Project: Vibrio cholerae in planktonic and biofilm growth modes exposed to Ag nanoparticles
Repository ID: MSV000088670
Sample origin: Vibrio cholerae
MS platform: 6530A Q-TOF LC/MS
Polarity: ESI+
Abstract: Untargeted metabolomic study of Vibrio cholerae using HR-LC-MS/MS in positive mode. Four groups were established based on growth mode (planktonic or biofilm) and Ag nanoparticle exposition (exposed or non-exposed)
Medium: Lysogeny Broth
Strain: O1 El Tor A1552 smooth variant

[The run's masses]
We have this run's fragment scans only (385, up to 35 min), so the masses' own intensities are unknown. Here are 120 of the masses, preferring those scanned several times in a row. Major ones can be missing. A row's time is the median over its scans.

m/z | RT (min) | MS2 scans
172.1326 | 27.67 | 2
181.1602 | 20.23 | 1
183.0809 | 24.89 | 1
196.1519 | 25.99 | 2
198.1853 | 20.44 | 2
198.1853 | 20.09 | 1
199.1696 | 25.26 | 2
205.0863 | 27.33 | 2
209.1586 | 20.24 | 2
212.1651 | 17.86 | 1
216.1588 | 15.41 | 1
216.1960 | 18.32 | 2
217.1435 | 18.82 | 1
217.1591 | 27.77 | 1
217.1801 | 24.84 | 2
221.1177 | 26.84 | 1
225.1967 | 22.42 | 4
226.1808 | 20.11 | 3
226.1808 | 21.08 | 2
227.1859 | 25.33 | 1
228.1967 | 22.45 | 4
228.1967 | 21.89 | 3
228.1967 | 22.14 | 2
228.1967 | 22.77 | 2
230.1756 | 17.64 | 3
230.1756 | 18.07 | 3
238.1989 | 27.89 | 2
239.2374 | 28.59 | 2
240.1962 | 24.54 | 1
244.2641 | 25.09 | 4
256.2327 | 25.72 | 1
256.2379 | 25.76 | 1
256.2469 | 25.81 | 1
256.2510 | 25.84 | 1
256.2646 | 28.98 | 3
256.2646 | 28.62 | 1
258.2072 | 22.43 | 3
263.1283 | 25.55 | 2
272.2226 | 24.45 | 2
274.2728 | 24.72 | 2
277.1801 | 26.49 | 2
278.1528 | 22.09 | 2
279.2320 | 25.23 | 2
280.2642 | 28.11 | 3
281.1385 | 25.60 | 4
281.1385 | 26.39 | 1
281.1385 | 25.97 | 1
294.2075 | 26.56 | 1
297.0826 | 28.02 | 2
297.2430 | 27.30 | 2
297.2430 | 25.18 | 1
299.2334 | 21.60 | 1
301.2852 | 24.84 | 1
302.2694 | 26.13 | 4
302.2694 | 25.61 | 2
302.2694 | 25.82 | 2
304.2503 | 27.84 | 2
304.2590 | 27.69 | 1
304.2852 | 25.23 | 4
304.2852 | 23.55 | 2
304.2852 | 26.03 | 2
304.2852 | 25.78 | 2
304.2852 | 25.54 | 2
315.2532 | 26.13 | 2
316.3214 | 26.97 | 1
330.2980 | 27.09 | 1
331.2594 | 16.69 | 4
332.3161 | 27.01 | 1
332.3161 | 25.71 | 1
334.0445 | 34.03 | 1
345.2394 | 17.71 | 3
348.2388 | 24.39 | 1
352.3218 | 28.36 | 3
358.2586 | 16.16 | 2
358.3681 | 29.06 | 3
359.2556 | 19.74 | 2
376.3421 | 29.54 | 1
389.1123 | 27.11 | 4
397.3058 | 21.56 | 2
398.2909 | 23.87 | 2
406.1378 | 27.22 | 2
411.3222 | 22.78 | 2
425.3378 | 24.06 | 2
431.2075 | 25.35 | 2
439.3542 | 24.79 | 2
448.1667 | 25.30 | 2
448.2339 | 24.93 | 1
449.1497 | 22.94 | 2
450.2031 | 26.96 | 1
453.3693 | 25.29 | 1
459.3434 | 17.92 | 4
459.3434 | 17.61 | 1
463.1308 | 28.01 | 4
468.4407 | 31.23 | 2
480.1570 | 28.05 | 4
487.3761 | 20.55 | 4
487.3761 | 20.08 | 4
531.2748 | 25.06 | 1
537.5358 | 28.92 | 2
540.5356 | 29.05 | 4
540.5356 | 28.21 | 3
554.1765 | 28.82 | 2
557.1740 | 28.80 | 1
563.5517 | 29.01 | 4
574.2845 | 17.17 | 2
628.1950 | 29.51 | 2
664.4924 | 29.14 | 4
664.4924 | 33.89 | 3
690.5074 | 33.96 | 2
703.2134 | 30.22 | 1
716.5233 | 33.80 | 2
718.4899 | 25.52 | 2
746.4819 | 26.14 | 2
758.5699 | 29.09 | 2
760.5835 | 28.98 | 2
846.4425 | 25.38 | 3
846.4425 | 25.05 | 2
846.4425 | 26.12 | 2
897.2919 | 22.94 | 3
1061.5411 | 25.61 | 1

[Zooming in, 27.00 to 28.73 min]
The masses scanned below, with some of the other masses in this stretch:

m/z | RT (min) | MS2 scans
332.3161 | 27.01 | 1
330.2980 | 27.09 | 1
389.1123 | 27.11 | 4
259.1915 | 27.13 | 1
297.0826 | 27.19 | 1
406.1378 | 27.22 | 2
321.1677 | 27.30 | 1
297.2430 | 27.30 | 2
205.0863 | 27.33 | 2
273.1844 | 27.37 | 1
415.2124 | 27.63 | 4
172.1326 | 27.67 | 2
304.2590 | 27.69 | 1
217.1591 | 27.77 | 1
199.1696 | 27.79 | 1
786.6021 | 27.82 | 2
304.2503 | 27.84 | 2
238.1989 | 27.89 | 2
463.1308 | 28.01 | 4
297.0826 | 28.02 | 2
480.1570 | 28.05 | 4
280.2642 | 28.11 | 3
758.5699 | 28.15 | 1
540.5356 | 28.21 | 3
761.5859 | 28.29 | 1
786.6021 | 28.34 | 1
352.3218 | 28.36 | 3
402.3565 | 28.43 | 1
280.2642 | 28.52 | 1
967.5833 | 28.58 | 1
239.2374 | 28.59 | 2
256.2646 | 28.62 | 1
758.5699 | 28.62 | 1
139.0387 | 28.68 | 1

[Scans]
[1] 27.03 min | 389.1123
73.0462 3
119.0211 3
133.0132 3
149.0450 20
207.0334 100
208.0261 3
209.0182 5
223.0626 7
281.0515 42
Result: Likely siloxane background ion.

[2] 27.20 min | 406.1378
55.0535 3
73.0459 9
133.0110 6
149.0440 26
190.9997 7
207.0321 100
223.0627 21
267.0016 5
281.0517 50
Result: Likely siloxane background ion.

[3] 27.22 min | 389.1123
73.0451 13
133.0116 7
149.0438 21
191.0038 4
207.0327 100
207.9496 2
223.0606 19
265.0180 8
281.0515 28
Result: Likely siloxane background ion.

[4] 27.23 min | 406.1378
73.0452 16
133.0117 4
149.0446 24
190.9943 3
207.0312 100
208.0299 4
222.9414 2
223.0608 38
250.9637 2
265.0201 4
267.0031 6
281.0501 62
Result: Likely siloxane background ion.

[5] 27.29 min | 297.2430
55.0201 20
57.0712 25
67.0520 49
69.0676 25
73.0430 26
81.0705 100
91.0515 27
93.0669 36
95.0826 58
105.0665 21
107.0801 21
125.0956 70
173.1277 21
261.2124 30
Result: Ion formula C18H33O3+; adduct and structure open. Some main peaks are unassigned, so the spectrum may be mixed.

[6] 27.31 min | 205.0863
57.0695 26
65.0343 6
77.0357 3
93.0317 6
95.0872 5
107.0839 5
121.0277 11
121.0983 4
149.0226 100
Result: [M+H-H2O]+ of C12H14O4, probably Monobutyl phthalate, CCCCOC(=O)c1ccccc1C(=O)O. Class: Benzene and substituted derivatives.
Annotated peaks:
  57.0695 = C4H9+
  121.0277 = C7H5O2+ (loss of C5H8O)
  149.0226 = C8H5O3+ (loss of C4H8)
Ranked candidates for C12H14O4 [M+H-H2O]+:
  Monobutyl phthalate, CCCCOC(=O)c1ccccc1C(=O)O 0.81
  other 0.19

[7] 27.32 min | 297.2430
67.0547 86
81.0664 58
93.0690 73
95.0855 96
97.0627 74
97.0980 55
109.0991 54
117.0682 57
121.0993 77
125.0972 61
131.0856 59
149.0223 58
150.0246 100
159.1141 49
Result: Ion formula C18H33O3+; adduct and structure open. Some main peaks are unassigned, so the spectrum may be mixed.

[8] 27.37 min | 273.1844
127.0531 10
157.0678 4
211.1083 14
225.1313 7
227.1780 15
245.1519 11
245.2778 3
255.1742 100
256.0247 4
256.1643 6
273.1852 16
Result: Losses from the precursor: C2H4 to 245.1519, CH2O2 to 227.1780. By mass alone: 127.0531 C10H7+.

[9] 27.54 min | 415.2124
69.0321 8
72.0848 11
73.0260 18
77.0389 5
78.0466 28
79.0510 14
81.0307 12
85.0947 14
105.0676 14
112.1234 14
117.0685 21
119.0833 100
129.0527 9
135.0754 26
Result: Ion formula probably C24H31O6+. Some main peaks are unassigned, so the spectrum may be mixed.

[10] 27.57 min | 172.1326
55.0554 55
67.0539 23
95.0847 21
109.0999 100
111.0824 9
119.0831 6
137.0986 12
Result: Ion formula C9H18NO2+; adduct and structure open.
Annotated peaks:
  67.0539 = C5H7+
  95.0847 = C7H11+ (loss of C2H7NO2)
  109.0999 = C8H13+ (loss of CH5NO2)

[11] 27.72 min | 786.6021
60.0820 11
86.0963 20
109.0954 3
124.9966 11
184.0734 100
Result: phosphatidylcholine; PC 36:2; C44H84NO8P; [M+H]+.
Annotated peaks:
  86.0963 = C5H12N+
  184.0734 = C5H15NO4P+

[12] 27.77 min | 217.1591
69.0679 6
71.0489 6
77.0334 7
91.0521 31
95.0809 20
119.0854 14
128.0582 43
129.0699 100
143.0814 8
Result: By mass alone: 119.0854 C9H11+, 71.0489 C4H7O+.

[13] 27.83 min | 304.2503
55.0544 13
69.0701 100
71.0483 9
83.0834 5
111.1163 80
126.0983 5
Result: Ion formula probably C16H34NO4+.
Annotated peaks:
  55.0544 = C4H7+
  69.0701 = C5H9+
  71.0483 = C4H7O+
  111.1163 = C8H15+
Ranked candidates for C16H30O4 [M+NH4]+:
  2,2,4-Trimethyl-1,3-pentadienol diisobutyrate, CC(C)C(=O)OCC(C)(C)C(OC(=O)C(C)C)C(C)C 0.41
  [2,2,4-trimethyl-3-(2-methylpropanoyloxy)pentyl] butanoate, CCCC(=O)OCC(C)(C)C(OC(=O)C(C)C)C(C)C 0.03
  other 0.56

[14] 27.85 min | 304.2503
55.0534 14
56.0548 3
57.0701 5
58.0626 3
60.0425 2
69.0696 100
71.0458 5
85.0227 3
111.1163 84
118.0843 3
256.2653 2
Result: Ion formula probably C16H34NO4+.
Annotated peaks:
  55.0534 = C4H7+
  57.0701 = C4H9+
  69.0696 = C5H9+
  111.1163 = C8H15+
Ranked candidates for C16H30O4 [M+NH4]+:
  2,2,4-Trimethyl-1,3-pentadienol diisobutyrate, CC(C)C(=O)OCC(C)(C)C(OC(=O)C(C)C)C(C)C 0.41
  [2,2,4-trimethyl-3-(2-methylpropanoyloxy)pentyl] butanoate, CCCC(=O)OCC(C)(C)C(OC(=O)C(C)C)C(C)C 0.03
  other 0.56

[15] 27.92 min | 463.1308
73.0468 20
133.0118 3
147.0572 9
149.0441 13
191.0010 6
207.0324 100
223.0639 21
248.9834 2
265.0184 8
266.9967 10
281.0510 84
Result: Likely siloxane background ion.

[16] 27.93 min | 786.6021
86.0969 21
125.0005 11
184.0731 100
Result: Lipid: PC 36:2 (C44H84NO8P, [M+H]+).
Annotated peaks:
  86.0969 = C5H12N+
  184.0731 = C5H15NO4P+

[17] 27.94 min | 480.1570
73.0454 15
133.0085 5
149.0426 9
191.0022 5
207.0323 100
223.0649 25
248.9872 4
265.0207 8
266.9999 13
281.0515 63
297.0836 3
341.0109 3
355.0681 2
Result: Likely siloxane background ion.

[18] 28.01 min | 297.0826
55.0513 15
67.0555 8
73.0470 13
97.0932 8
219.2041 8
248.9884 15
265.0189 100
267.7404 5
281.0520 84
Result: Likely siloxane background ion.

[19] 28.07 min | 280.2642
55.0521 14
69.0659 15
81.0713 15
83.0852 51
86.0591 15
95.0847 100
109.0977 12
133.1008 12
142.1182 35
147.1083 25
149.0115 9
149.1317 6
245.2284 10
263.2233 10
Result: Tentatively the lipid FA 18:2 amide (C18H33NO, [M+H]+).
Annotated peaks:
  83.0852 = C6H11+
  86.0591 = C4H8NO+
  95.0847 = C7H11+
  133.1008 = C10H13+
  149.1317 = C11H17+

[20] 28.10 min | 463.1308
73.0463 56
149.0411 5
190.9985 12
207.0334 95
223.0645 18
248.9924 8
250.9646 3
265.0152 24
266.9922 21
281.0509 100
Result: Likely siloxane background ion.

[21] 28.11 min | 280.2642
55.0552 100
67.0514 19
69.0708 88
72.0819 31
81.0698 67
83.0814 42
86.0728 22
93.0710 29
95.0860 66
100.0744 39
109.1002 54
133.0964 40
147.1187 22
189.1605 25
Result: Ion formula C18H34NO+; adduct and structure open. This scan alone may not settle the call.

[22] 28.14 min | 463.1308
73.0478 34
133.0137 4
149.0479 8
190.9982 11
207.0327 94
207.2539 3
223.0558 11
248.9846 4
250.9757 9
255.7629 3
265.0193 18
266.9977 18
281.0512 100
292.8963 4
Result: Likely siloxane background ion.

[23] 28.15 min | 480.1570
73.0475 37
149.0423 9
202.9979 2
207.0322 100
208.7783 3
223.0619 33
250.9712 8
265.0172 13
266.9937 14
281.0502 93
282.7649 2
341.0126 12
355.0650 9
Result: Likely siloxane background ion.

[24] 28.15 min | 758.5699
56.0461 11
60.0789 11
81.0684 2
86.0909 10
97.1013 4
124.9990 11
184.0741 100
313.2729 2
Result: Ion C42H81NO8P+, likely [M+H]+ of C42H80NO8P; structure open. Class: Glycerophospholipids.
Annotated peaks:
  124.9990 = C2H6O4P+

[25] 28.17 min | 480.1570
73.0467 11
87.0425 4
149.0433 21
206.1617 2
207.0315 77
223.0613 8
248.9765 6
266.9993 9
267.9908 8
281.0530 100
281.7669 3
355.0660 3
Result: Likely siloxane background ion.

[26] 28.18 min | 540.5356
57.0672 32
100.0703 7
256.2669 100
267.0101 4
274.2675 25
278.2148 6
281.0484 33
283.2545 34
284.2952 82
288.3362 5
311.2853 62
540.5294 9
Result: Ion formula probably C34H70NO3+. The call may need more than this one scan. Some main peaks are unassigned, so the spectrum may be mixed.

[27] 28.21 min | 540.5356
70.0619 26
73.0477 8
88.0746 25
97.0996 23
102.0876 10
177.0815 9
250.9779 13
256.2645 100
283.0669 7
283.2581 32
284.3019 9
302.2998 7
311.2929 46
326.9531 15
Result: Ion formula probably C34H70NO3+.

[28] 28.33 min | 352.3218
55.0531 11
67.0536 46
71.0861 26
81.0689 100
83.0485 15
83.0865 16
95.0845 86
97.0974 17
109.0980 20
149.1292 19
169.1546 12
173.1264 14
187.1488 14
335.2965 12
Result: Ion formula C22H42NO2+; adduct and structure open.
Annotated peaks:
  55.0531 = C4H7+
  67.0536 = C5H7+
  71.0861 = C5H11+
  81.0689 = C6H9+
  83.0485 = C5H7O+
  95.0845 = C7H11+

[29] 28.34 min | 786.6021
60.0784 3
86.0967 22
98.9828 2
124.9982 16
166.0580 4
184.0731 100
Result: phosphatidylcholine; PC 36:2; C44H84NO8P; [M+H]+.
Annotated peaks:
  86.0967 = C5H12N+
  184.0731 = C5H15NO4P+

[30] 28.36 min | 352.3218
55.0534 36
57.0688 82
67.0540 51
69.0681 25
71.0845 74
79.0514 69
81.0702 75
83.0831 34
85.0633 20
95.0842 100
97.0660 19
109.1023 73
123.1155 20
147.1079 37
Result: Ion formula C22H42NO2+; adduct and structure open. This scan alone may not settle the call.
Annotated peaks:
  55.0534 = C4H7+
  57.0688 = C4H9+
  67.0540 = C5H7+
  71.0845 = C5H11+
  81.0702 = C6H9+
  95.0842 = C7H11+
  123.1155 = C9H15+

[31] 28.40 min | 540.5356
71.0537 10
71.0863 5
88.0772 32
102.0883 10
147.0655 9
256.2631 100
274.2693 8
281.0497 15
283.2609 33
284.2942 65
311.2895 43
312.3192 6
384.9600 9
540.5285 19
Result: Ion formula probably C34H70NO3+. The call may need more than this one scan.
Annotated peaks:
  256.2631 = C16H34NO+
  283.2609 = C18H35O2+
  284.2942 = C18H38NO+
  540.5285 = C34H70NO3+ (precursor)

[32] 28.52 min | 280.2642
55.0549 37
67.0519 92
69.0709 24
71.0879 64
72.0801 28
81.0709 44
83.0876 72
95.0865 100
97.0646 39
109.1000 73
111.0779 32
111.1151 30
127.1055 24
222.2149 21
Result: Ion formula C18H34NO+; adduct and structure open. Some main peaks are unassigned, so the spectrum may be mixed.

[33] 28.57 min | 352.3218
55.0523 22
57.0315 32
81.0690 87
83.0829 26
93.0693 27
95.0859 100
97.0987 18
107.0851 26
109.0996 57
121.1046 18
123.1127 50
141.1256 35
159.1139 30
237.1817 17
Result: Ion formula C22H42NO2+; adduct and structure open. Some main peaks are unassigned, so the spectrum may be mixed.

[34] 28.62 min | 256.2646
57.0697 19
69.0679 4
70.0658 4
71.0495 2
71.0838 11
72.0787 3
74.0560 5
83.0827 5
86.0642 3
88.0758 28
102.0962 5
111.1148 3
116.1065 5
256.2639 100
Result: By mass alone: 116.1065 C6H14NO+, 88.0758 C4H10NO+, 57.0697 C4H9+.

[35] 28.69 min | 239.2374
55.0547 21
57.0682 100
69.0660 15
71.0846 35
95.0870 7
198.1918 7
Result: Ion formula probably C16H31O+. The call may need more than this one scan. Some main peaks are unassigned, so the spectrum may be mixed.

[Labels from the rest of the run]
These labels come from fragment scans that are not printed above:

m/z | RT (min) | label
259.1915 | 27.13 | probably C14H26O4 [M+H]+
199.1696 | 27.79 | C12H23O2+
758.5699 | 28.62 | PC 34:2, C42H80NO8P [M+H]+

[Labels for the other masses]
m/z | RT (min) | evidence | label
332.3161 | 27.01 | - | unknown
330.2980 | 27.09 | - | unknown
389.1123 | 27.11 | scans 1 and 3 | probably a siloxane background ion
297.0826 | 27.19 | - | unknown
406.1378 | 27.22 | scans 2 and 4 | probably a siloxane background ion
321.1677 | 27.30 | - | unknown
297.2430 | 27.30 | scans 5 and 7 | probably C18H33O3+ (the spectrum may be mixed)
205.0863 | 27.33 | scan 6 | likely Monobutyl phthalate, C12H14O4 [M+H-H2O]+, usually a lab contaminant
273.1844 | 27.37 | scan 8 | unknown
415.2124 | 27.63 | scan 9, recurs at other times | tentatively C24H31O6+ (the spectrum may be mixed) (perhaps background, or a peak's tail)
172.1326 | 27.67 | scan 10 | C9H18NO2+
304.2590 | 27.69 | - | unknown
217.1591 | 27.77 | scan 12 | unknown
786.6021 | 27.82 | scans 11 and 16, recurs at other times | PC 36:2, C44H84NO8P [M+H]+ (perhaps background, or a peak's tail)
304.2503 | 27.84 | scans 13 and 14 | tentatively C16H34NO4+
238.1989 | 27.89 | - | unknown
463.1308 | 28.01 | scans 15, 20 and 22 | probably a siloxane background ion
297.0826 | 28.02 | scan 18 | probably a siloxane background ion
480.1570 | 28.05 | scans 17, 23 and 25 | probably a siloxane background ion
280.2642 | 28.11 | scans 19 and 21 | tentatively FA 18:2 amide, C18H33NO [M+H]+
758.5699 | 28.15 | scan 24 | probably C42H80NO8P [M+H]+
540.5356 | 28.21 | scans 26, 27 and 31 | tentatively C34H70NO3+ (the spectrum may be mixed)
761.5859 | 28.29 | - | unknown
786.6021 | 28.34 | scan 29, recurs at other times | PC 36:2, C44H84NO8P [M+H]+ (perhaps background, or a peak's tail)
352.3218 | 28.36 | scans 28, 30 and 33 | C22H42NO2+
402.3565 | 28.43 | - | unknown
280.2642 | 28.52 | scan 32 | probably C18H34NO+ (the spectrum may be mixed)
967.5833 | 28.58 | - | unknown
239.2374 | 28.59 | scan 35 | tentatively C16H31O+ (the spectrum may be mixed)
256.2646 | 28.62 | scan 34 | unknown
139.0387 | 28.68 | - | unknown